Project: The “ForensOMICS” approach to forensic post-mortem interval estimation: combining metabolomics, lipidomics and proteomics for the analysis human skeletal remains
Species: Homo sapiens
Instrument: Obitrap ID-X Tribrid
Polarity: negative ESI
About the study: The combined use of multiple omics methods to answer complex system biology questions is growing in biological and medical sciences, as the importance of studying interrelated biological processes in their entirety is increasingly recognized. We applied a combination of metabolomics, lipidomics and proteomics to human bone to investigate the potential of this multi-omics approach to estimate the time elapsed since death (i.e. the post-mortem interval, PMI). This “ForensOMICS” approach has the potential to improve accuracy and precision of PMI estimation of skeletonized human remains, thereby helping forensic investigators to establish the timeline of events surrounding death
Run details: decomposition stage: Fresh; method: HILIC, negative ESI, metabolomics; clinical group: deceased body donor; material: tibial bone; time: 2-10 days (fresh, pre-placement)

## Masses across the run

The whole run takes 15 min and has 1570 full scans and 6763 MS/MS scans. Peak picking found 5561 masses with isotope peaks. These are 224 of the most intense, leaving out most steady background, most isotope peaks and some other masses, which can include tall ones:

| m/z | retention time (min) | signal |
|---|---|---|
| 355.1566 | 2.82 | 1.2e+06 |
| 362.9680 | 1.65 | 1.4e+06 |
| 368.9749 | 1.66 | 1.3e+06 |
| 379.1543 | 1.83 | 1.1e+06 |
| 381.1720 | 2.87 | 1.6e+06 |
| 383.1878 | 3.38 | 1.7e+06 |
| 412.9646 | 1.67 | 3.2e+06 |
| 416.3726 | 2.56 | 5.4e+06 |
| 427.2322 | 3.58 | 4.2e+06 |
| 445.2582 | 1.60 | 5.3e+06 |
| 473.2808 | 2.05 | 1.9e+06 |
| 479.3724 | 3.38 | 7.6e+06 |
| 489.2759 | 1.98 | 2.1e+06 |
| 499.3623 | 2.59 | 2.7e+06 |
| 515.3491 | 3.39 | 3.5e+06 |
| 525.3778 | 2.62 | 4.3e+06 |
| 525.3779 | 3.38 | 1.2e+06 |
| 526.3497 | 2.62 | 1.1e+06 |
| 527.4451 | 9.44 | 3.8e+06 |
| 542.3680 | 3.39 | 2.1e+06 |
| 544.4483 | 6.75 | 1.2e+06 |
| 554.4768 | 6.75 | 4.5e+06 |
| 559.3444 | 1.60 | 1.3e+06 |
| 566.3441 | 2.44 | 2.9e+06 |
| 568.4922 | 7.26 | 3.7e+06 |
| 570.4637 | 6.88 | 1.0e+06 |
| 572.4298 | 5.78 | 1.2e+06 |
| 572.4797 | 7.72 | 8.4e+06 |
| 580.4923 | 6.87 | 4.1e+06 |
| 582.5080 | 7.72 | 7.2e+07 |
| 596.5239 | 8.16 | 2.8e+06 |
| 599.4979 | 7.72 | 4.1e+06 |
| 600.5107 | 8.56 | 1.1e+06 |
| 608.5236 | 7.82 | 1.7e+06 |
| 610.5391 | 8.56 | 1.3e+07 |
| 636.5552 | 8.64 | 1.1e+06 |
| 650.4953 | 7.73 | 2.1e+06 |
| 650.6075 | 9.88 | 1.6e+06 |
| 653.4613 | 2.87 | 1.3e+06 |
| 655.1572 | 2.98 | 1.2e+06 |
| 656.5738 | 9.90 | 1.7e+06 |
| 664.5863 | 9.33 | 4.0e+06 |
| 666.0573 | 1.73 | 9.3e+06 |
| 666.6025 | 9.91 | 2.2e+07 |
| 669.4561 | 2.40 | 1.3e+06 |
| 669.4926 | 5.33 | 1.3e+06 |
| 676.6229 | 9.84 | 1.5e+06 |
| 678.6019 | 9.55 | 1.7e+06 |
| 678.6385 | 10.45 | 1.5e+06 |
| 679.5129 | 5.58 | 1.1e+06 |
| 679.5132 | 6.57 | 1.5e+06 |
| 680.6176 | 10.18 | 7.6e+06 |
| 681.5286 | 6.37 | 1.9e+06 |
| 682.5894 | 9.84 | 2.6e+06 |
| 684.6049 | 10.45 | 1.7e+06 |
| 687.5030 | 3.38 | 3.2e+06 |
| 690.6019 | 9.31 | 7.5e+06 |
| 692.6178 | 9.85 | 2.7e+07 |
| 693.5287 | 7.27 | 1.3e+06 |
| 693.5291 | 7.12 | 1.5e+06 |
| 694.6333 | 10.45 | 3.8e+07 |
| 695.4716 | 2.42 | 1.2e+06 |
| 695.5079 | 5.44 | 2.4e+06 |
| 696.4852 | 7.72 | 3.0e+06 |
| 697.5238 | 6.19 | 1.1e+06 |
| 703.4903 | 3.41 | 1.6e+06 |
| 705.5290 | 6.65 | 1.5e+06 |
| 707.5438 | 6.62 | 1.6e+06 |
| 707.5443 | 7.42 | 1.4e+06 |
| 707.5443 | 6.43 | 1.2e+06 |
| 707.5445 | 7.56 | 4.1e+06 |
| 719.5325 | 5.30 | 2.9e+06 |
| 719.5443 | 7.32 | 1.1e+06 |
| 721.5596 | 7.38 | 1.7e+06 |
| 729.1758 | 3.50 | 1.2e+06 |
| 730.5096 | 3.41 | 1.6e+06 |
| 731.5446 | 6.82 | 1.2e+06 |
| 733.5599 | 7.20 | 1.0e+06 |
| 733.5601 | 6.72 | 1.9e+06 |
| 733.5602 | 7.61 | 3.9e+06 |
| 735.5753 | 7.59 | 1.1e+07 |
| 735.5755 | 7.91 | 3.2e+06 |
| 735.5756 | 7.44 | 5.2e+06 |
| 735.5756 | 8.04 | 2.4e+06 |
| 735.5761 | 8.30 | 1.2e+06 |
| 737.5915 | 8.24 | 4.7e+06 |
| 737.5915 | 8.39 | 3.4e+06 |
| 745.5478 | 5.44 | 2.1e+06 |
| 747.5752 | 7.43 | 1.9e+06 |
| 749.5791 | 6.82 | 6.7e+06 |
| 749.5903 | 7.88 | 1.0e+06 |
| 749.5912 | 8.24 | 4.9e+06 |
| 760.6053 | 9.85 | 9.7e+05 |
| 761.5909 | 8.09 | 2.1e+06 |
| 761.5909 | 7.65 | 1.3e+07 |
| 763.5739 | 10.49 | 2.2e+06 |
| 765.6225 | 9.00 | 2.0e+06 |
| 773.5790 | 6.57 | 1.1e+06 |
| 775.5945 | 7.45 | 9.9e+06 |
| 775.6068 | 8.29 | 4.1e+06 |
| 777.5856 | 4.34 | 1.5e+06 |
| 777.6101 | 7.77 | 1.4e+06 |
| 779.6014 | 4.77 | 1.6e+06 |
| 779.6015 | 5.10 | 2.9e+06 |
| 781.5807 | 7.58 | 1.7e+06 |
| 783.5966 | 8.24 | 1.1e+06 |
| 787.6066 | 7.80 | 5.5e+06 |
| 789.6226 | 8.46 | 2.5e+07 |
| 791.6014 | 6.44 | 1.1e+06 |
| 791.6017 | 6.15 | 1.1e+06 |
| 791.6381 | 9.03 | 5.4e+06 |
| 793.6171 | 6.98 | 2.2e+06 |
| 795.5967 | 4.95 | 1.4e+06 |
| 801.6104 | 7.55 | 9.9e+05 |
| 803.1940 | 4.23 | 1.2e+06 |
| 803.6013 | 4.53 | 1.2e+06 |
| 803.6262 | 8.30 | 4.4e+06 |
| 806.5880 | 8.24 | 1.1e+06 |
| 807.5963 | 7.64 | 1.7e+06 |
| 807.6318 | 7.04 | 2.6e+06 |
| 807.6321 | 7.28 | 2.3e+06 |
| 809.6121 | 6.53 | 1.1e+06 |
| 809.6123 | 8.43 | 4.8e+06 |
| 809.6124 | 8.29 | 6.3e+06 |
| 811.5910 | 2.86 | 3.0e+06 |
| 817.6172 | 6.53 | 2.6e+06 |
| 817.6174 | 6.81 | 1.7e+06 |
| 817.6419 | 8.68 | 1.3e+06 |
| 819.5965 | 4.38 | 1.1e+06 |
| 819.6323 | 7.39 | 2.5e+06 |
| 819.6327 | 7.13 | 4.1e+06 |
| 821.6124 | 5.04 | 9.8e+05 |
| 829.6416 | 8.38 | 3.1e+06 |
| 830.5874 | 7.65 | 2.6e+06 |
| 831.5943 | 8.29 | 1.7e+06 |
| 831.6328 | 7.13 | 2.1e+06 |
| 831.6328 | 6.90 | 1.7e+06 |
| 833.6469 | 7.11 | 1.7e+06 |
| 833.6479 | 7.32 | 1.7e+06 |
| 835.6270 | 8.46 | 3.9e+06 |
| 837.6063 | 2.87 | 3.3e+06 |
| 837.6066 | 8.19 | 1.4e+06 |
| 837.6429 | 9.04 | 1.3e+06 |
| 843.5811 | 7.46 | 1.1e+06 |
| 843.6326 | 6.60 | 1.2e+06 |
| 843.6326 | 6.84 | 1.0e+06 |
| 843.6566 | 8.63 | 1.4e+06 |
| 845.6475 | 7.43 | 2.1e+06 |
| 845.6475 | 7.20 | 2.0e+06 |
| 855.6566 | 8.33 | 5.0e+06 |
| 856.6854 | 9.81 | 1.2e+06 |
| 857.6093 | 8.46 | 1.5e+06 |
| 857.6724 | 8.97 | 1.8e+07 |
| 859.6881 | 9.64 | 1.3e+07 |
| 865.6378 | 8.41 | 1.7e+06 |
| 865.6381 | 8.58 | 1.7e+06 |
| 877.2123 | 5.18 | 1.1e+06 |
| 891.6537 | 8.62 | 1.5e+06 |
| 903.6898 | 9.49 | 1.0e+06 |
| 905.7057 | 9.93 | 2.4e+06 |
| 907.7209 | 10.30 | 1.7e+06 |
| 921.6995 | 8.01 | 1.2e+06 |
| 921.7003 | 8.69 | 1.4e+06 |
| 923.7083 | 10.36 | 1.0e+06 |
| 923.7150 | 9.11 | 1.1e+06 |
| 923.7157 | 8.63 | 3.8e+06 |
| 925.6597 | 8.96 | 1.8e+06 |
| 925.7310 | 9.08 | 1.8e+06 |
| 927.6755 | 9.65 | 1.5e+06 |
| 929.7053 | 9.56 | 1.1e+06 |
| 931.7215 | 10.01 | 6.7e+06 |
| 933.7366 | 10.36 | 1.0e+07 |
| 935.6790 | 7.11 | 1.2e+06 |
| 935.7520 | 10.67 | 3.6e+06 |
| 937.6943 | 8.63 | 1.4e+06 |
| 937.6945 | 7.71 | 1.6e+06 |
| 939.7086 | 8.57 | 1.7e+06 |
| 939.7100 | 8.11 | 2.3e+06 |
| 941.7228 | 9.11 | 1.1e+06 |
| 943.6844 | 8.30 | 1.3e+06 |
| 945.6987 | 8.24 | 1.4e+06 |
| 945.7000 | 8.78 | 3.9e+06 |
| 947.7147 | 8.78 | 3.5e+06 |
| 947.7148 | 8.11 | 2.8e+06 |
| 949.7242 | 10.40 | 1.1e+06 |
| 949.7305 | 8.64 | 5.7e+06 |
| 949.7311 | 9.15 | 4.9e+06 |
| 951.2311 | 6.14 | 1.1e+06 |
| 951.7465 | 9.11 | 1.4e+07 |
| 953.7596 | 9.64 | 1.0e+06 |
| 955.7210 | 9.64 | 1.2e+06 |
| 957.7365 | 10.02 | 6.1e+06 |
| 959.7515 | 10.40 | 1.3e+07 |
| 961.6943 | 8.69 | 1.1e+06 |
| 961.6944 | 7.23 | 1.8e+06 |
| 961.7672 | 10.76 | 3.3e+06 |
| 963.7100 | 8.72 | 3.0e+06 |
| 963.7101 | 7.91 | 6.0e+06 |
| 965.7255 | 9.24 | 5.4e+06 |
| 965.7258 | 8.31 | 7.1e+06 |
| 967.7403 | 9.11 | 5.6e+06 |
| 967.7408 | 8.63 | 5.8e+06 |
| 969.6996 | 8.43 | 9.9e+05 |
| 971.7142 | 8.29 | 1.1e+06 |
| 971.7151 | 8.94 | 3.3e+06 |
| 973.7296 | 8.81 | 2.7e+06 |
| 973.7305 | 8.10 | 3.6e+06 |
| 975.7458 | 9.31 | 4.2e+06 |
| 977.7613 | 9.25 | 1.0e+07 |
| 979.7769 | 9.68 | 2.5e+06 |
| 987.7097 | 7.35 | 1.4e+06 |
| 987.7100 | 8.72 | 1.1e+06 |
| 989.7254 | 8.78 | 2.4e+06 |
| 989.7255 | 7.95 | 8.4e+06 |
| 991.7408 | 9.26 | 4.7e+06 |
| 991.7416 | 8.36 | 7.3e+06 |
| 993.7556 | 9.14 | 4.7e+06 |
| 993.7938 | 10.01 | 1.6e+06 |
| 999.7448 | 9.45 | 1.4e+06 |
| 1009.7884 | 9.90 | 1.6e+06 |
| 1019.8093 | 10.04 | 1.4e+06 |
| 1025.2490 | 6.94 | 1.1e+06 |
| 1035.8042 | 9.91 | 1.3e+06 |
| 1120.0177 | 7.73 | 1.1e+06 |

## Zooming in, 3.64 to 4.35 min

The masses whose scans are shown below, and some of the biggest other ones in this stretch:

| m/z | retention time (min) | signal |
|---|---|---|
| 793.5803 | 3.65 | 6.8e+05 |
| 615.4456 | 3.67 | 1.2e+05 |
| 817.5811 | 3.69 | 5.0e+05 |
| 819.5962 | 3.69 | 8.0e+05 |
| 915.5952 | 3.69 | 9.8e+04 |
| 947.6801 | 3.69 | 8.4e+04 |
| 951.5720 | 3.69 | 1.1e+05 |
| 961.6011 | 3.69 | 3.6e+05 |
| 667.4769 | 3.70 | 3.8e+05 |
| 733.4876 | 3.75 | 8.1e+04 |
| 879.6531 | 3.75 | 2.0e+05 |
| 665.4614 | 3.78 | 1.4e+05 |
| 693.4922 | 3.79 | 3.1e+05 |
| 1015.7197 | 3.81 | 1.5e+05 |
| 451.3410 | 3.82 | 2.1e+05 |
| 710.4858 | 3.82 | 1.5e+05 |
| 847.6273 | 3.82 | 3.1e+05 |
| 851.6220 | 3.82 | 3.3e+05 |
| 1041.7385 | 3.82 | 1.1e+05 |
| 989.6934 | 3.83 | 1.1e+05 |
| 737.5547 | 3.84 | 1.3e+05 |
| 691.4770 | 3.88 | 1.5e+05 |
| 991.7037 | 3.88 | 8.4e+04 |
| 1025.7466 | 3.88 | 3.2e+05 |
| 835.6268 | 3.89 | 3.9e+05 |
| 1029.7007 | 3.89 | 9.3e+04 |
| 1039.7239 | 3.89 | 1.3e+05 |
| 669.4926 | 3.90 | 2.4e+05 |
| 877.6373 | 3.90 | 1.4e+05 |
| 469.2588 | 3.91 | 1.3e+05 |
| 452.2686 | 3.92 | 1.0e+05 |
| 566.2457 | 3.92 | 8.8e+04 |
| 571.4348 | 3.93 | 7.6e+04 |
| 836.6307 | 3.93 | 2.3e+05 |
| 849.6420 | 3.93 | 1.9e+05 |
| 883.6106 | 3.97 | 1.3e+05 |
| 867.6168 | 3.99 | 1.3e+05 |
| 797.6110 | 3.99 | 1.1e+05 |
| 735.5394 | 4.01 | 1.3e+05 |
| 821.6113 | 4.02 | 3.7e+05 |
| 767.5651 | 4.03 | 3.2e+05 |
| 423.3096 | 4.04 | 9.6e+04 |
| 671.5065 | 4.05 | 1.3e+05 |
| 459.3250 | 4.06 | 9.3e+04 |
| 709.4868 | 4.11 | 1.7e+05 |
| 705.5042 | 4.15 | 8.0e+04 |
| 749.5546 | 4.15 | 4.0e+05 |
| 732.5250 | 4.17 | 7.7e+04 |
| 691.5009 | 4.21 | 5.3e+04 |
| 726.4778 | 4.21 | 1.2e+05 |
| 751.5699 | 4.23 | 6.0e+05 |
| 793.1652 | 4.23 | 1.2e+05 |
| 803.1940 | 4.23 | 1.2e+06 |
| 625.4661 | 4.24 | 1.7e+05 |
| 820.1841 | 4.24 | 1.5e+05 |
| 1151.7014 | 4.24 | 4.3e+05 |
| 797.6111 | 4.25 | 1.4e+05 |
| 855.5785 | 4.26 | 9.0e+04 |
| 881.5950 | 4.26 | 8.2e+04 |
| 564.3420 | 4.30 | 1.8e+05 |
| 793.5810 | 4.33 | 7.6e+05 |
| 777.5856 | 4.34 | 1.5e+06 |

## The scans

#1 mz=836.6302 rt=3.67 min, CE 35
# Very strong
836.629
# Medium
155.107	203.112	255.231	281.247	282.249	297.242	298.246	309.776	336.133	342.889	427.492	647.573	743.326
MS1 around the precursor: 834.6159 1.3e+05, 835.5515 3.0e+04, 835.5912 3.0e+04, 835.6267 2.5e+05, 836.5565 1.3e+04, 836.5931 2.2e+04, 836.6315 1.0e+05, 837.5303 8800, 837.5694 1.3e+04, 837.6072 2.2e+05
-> The ion is C49H87O10-. What was isolated is the M+1 isotope of that ion.

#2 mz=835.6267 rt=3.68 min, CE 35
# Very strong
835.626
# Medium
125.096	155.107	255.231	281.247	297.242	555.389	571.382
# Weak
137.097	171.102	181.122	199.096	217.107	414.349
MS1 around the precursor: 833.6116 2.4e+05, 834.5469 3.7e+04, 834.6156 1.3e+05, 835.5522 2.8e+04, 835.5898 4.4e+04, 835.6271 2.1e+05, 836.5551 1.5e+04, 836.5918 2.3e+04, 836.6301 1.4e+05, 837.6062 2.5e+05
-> The ion is C49H87O10-.
Assigned peaks: 125.096 C8H13O- | 137.097 C9H13O- | 155.107 C9H15O2- | 171.102 C9H15O3- | 181.122 C11H17O2- | 199.096 C10H15O4- | 217.107 C10H17O5- | 255.231 C16H31O2- | 281.247 C18H33O2- | 297.242 C18H33O3- | 555.389 C31H55O8- | 571.382 C31H55O9- | 835.626 C49H87O10- (precursor)

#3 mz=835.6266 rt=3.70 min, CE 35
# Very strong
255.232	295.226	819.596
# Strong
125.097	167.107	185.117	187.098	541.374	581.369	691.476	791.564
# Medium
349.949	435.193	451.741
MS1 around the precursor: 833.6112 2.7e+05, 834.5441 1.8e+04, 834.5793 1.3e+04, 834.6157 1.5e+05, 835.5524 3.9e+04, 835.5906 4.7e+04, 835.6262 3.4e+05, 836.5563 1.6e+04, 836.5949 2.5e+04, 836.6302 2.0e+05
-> The ion is C49H87O10-. A better scan would help confirm this.
Assigned peaks: 125.097 C8H13O- | 167.107 C10H15O2- | 185.117 C10H17O3- | 187.098 C9H15O4- | 255.232 C16H31O2- | 295.226 C18H31O3- | 541.374 C30H53O8- | 581.369 C32H53O9- | 691.476 C40H67O9- | 791.564 C46H79O10- | 819.596 C48H83O10-

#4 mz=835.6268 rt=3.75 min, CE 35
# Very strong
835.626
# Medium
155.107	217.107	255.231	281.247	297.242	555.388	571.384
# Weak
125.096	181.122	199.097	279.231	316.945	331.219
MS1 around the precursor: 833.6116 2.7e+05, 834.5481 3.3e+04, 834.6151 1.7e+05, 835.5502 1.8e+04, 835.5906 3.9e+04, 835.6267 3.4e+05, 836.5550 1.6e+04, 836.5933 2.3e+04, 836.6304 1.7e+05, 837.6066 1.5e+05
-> The ion is C49H87O10-.
Assigned peaks: 125.096 C8H13O- | 155.107 C9H15O2- | 181.122 C11H17O2- | 199.097 C10H15O4- | 217.107 C10H17O5- | 255.231 C16H31O2- | 279.231 C18H31O2- | 281.247 C18H33O2- | 297.242 C18H33O3- | 555.388 C31H55O8- | 571.384 C31H55O9- | 835.626 C49H87O10- (precursor)

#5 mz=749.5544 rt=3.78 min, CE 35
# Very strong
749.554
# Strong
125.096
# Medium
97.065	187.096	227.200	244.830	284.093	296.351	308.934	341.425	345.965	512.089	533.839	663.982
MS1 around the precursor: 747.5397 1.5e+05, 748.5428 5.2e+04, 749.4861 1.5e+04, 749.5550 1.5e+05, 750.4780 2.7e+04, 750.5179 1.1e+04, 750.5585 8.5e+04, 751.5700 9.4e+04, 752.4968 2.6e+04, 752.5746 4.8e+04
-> Best ion formula, uncertain: C44H77O9-. This ion alone may not settle the call.

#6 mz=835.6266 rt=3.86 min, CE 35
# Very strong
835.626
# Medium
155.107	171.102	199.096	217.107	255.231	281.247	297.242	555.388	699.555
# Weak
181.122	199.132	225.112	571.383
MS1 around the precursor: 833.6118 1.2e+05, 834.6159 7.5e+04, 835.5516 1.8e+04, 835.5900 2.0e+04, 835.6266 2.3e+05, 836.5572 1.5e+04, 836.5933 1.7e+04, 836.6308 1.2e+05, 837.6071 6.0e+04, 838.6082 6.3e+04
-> The ion is C49H87O10-.
Assigned peaks: 155.107 C9H15O2- | 171.102 C9H15O3- | 181.122 C11H17O2- | 199.096 C10H15O4- | 199.132 C11H19O3- | 217.107 C10H17O5- | 225.112 C12H17O4- | 255.231 C16H31O2- | 281.247 C18H33O2- | 297.242 C18H33O3- | 555.388 C31H55O8- | 571.383 C31H55O9- | 699.555 C44H75O6- | 835.626 C49H87O10- (precursor)

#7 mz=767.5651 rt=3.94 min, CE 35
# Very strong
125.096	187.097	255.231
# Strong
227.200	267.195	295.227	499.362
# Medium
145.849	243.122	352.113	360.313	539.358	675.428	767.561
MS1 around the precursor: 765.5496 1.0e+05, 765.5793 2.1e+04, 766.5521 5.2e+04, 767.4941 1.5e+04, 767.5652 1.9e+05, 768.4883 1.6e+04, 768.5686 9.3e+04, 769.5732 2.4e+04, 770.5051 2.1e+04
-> The ion is C44H79O10-.
Assigned peaks: 125.096 C8H13O- | 187.097 C9H15O4- | 227.200 C14H27O2- | 243.122 C12H19O5- | 255.231 C16H31O2- | 267.195 C16H27O3- | 295.227 C18H31O3- | 499.362 C28H51O7- | 539.358 C30H51O8- | 767.561 C44H79O10- (precursor)

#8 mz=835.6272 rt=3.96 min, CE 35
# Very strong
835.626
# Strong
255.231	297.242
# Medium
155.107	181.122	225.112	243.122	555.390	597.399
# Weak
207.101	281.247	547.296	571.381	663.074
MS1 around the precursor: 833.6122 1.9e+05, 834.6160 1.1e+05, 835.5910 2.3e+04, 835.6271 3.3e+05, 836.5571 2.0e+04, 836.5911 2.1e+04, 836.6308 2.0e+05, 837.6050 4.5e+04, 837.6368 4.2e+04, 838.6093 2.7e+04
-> The ion is C49H87O10-.
Assigned peaks: 155.107 C9H15O2- | 181.122 C11H17O2- | 207.101 C12H15O3- | 225.112 C12H17O4- | 243.122 C12H19O5- | 255.231 C16H31O2- | 281.247 C18H33O2- | 297.242 C18H33O3- | 555.390 C31H55O8- | 571.381 C31H55O9- | 597.399 C33H57O9- | 835.626 C49H87O10- (precursor)

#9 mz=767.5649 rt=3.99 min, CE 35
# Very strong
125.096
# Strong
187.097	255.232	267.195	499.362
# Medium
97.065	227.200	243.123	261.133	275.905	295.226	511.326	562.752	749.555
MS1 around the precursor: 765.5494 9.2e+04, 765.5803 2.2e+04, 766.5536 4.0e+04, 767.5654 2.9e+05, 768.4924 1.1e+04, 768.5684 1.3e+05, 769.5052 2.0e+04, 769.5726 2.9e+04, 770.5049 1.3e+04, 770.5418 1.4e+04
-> The ion is C44H79O10-.
Assigned peaks: 97.065 C6H9O- | 125.096 C8H13O- | 187.097 C9H15O4- | 227.200 C14H27O2- | 243.123 C12H19O5- | 255.232 C16H31O2- | 261.133 C12H21O6- | 267.195 C16H27O3- | 295.226 C18H31O3- | 499.362 C28H51O7- | 511.326 C28H47O8- | 749.555 C44H77O9-

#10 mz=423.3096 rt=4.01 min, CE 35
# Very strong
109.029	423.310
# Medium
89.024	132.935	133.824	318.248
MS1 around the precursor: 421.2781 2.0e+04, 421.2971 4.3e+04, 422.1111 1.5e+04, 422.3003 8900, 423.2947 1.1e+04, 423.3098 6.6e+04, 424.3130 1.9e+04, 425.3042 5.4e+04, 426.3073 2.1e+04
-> Best ion formula, uncertain: C25H43O5-. A better scan would help confirm this.
Assigned peaks: 89.024 C3H5O3- | 109.029 C6H5O2- | 423.310 C25H43O5- (precursor)

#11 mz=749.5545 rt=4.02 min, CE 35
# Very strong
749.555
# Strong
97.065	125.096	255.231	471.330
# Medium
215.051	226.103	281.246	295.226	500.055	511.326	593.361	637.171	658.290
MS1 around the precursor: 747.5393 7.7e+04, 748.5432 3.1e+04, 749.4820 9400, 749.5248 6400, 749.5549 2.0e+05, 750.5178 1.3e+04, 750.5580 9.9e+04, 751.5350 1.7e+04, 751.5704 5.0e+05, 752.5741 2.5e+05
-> Best ion formula, uncertain: C44H77O9-. This ion alone may not settle the call.
Assigned peaks: 97.065 C6H9O- | 125.096 C8H13O- | 255.231 C16H31O2- | 281.246 C18H33O2- | 295.226 C18H31O3- | 471.330 C26H47O7- | 511.326 C28H47O8- | 749.555 C44H77O9- (precursor)

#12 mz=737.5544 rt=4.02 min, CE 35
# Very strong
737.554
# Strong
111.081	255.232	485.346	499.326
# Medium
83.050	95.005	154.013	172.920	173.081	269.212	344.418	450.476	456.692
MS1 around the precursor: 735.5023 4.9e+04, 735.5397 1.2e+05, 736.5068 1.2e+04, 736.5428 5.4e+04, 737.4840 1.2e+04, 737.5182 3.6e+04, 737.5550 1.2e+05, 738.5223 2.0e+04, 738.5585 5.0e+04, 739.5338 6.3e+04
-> Best ion formula, uncertain: C43H77O9-.
Assigned peaks: 83.050 C5H7O- | 111.081 C7H11O- | 173.081 C8H13O4- | 255.232 C16H31O2- | 269.212 C16H29O3- | 485.346 C27H49O7- | 499.326 C27H47O8- | 737.554 C43H77O9- (precursor)

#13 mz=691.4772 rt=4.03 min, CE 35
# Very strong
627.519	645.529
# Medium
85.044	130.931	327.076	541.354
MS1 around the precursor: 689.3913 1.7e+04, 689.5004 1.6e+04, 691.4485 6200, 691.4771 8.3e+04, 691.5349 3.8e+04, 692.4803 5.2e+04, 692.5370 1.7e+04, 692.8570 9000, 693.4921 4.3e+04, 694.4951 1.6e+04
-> Best ion formula, uncertain: C38H66F3O7-. This ion alone may not settle the call. Some main peaks are unassigned, so the spectrum may be mixed.

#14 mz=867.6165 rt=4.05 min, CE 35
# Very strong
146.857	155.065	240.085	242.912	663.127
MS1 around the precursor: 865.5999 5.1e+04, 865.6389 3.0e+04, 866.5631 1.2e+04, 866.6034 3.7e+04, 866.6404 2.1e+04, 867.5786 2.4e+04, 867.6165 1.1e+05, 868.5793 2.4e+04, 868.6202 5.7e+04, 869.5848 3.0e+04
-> Best ion formula, uncertain: C49H87O12-. This ion alone may not settle the call.

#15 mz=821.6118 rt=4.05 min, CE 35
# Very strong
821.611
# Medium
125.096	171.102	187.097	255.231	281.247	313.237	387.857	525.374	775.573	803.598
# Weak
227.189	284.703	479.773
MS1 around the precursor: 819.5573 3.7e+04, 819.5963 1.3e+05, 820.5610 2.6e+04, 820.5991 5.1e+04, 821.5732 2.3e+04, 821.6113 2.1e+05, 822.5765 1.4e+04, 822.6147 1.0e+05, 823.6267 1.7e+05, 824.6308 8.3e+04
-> Losses from the precursor: H2O to 803.598, C2H6O to 775.573. No formula scored well. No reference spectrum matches.

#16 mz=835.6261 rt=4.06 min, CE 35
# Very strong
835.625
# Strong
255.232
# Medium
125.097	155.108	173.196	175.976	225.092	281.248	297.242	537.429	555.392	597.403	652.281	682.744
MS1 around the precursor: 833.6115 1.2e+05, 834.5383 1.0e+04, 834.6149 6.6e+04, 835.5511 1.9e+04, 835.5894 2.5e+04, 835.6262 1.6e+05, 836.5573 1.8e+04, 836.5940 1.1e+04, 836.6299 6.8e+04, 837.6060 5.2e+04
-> The ion is C49H87O10-. A better scan would help confirm this.
Assigned peaks: 125.097 C8H13O- | 155.108 C9H15O2- | 225.092 C15H13O2- | 255.232 C16H31O2- | 281.248 C18H33O2- | 297.242 C18H33O3- | 555.392 C31H55O8- | 597.403 C33H57O9- | 835.625 C49H87O10- (precursor)

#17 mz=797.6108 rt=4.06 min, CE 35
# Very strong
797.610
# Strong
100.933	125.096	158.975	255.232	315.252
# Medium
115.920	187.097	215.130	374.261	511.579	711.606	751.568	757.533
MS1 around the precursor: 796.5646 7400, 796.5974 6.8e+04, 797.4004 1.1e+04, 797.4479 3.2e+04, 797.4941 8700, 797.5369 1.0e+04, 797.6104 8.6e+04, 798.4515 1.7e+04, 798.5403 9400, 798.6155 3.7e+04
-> Losses from the precursor: C2H6O to 751.568, C3H2O3 to 711.606. No formula scored well. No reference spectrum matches.

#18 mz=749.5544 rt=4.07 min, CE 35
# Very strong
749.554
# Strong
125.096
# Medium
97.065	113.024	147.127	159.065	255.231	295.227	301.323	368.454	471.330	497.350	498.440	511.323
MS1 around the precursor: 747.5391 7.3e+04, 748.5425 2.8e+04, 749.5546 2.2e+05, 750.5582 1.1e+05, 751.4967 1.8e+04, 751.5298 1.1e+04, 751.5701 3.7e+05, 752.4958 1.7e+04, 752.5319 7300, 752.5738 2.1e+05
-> Best ion formula, uncertain: C44H77O9-. This ion alone may not settle the call.
Assigned peaks: 97.065 C6H9O- | 113.024 C5H5O3- | 125.096 C8H13O- | 159.065 C7H11O4- | 255.231 C16H31O2- | 295.227 C18H31O3- | 471.330 C26H47O7- | 497.350 C28H49O7- | 511.323 C28H47O8- | 749.554 C44H77O9- (precursor)

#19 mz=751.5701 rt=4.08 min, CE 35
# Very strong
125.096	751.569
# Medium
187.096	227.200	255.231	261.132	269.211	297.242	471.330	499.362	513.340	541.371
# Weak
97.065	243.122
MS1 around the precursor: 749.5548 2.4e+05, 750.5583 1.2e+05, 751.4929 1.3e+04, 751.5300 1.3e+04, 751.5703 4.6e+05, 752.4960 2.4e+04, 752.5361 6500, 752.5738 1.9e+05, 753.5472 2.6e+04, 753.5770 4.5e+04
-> C44H79O9-; most likely C44H80O9 as [M-H]-. No structure assigned.
Assigned peaks: 97.065 C6H9O- | 125.096 C8H13O- | 187.096 C9H15O4- | 227.200 C14H27O2- | 243.122 C12H19O5- | 255.231 C16H31O2- | 261.132 C12H21O6- | 269.211 C16H29O3- | 297.242 C18H33O3- | 471.330 C26H47O7- | 499.362 C28H51O7- | 513.340 C28H49O8- | 541.371 C30H53O8- | 751.569 C44H79O9- (precursor)

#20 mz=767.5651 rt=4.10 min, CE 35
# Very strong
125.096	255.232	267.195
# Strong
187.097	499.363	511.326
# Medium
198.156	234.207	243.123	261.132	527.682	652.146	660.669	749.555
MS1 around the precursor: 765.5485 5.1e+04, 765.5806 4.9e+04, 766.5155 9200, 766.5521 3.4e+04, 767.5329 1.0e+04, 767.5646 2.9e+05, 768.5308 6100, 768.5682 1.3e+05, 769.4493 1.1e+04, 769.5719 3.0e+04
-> The ion is C44H79O10-.
Assigned peaks: 125.096 C8H13O- | 187.097 C9H15O4- | 243.123 C12H19O5- | 255.232 C16H31O2- | 261.132 C12H21O6- | 267.195 C16H27O3- | 499.363 C28H51O7- | 511.326 C28H47O8- | 749.555 C44H77O9-

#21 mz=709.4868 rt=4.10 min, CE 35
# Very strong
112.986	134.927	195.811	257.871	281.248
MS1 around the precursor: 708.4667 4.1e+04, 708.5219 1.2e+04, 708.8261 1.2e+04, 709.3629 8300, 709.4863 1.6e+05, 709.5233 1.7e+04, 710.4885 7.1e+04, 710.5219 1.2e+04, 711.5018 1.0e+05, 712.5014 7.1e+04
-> Best ion formula, uncertain: C38H68F3O8-. This ion alone may not settle the call.
Assigned peaks: 112.986 C2F3O2- | 281.248 C18H33O2-

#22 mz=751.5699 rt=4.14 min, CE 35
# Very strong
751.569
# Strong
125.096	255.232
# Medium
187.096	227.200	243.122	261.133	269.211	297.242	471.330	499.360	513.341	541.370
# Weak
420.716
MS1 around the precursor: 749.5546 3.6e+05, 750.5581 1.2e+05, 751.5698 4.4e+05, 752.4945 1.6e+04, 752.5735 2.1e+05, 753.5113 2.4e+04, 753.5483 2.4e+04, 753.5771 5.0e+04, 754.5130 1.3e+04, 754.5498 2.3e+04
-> C44H79O9-; most likely C44H80O9 as [M-H]-. No structure assigned.
Assigned peaks: 125.096 C8H13O- | 187.096 C9H15O4- | 227.200 C14H27O2- | 243.122 C12H19O5- | 255.232 C16H31O2- | 261.133 C12H21O6- | 269.211 C16H29O3- | 297.242 C18H33O3- | 471.330 C26H47O7- | 499.360 C28H51O7- | 513.341 C28H49O8- | 541.370 C30H53O8- | 751.569 C44H79O9- (precursor)

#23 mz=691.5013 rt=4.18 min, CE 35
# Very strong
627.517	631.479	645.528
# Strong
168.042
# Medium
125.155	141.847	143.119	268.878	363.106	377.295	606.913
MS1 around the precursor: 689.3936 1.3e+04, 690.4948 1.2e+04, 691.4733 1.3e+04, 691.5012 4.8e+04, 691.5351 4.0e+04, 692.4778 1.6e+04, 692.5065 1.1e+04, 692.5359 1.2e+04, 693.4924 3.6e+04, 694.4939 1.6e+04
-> The ion is C36H72N2O8P-. The spectrum may be mixed.

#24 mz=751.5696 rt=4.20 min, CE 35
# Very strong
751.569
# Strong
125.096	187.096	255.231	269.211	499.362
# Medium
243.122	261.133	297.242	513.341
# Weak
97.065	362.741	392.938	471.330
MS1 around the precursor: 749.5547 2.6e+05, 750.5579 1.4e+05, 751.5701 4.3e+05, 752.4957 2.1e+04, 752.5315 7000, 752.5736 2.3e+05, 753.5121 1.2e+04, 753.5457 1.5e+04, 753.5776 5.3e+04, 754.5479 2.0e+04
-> C44H79O9-; most likely C44H80O9 as [M-H]-. No structure assigned.
Assigned peaks: 97.065 C6H9O- | 125.096 C8H13O- | 187.096 C9H15O4- | 243.122 C12H19O5- | 255.231 C16H31O2- | 261.133 C12H21O6- | 269.211 C16H29O3- | 297.242 C18H33O3- | 471.330 C26H47O7- | 499.362 C28H51O7- | 513.341 C28H49O8- | 751.569 C44H79O9- (precursor)

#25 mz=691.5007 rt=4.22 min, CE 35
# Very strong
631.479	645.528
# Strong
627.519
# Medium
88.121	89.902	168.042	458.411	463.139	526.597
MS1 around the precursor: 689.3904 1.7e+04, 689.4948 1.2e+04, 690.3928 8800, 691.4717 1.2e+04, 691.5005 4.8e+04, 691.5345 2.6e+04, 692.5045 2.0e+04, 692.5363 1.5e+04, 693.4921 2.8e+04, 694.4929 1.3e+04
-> SM 30:1;O2, C35H71N2O6P, [M+HCOO]-; sphingomyelin by its class-specific fragments.
Assigned peaks: 168.042 C4H11NO4P- | 631.479 C34H68N2O6P-

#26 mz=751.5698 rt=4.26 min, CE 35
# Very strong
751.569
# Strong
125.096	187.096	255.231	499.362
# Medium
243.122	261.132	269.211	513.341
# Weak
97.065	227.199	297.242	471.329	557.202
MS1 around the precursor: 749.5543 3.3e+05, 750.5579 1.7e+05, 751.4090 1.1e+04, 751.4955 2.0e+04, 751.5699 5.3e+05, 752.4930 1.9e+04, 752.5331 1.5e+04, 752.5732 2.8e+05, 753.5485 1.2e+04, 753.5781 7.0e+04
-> C44H79O9-; most likely C44H80O9 as [M-H]-. No structure assigned.
Assigned peaks: 97.065 C6H9O- | 125.096 C8H13O- | 187.096 C9H15O4- | 227.199 C14H27O2- | 243.122 C12H19O5- | 255.231 C16H31O2- | 261.132 C12H21O6- | 269.211 C16H29O3- | 297.242 C18H33O3- | 471.329 C26H47O7- | 499.362 C28H51O7- | 513.341 C28H49O8- | 751.569 C44H79O9- (precursor)

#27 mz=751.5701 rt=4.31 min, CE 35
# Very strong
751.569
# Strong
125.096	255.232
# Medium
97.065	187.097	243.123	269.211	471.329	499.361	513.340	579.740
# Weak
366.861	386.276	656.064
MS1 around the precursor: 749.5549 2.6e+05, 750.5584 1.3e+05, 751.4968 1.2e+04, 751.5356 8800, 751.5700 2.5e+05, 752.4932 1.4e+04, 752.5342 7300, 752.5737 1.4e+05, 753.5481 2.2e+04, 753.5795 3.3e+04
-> C44H79O9-; most likely C44H80O9 as [M-H]-. No structure assigned.
Assigned peaks: 97.065 C6H9O- | 125.096 C8H13O- | 187.097 C9H15O4- | 243.123 C12H19O5- | 255.232 C16H31O2- | 269.211 C16H29O3- | 471.329 C26H47O7- | 499.361 C28H51O7- | 513.340 C28H49O8- | 751.569 C44H79O9- (precursor)

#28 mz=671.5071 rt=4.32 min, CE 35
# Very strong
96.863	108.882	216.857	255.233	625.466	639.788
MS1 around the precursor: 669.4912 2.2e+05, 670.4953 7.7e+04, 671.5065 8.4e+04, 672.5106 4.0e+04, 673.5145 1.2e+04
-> Likely inorganic or metal-containing ion.

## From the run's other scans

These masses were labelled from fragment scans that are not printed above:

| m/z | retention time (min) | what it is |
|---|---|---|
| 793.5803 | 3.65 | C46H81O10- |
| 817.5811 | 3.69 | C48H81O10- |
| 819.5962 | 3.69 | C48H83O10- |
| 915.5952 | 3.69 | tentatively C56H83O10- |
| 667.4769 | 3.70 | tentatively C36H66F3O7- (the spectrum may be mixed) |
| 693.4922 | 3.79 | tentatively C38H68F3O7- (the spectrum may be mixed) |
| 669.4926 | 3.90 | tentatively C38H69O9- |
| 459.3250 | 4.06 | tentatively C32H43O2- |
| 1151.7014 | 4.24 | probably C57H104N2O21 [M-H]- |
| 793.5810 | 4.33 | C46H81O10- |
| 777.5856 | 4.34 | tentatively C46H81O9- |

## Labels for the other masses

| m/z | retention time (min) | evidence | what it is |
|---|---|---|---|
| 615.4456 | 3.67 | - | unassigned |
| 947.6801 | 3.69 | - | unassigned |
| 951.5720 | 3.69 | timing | probably [M+Cl]- of the molecule that gives 915.5952 (tentatively C56H84O10) |
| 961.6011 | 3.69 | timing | probably [M+HCOO]- of the molecule that gives 915.5952 (tentatively C56H84O10) |
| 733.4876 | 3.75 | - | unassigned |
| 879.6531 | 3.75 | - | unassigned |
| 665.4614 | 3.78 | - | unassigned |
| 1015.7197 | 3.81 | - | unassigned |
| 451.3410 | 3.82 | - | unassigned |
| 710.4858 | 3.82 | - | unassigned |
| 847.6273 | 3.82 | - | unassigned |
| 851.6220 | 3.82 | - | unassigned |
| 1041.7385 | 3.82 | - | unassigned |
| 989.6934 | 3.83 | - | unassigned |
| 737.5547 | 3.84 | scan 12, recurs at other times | tentatively C43H77O9- (perhaps background, or a peak's tail) |
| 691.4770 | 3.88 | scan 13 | tentatively C38H66F3O7- (the spectrum may be mixed) |
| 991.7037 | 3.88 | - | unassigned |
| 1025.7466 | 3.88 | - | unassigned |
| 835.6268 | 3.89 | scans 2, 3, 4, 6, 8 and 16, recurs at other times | C49H87O10- (perhaps background, or a peak's tail) |
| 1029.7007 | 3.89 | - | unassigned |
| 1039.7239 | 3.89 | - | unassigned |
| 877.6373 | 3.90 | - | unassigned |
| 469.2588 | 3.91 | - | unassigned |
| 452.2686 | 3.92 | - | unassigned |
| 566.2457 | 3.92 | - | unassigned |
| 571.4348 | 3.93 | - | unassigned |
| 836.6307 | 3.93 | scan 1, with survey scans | probably an isotope peak of 835.6268 |
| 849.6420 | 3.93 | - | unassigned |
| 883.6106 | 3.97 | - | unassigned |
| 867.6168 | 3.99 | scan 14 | tentatively C49H87O12- |
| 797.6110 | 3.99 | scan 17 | unassigned |
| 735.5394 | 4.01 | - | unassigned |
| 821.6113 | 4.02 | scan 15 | unassigned |
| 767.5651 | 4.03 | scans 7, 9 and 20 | C44H79O10- |
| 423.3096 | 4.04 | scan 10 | tentatively C25H43O5- |
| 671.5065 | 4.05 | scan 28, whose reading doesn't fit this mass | unassigned |
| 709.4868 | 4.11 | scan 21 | tentatively C38H68F3O8- |
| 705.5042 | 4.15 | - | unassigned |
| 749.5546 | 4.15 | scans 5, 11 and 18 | tentatively C44H77O9- |
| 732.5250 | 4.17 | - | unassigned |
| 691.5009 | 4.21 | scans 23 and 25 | SM 30:1;O2, C35H71N2O6P [M+HCOO]- |
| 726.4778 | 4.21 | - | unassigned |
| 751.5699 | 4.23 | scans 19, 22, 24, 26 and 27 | probably C44H80O9 [M-H]- |
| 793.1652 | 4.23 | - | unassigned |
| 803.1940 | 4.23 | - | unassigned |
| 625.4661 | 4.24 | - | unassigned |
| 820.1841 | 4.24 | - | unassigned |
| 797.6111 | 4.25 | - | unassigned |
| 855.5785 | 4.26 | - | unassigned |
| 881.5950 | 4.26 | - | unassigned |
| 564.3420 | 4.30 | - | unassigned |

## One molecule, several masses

- At 3.69 min, 3 masses probably come from one molecule, C56H84O10: 915.5952 [M-H]-, 961.6011 [M+HCOO]- and 951.5720 [M+Cl]-.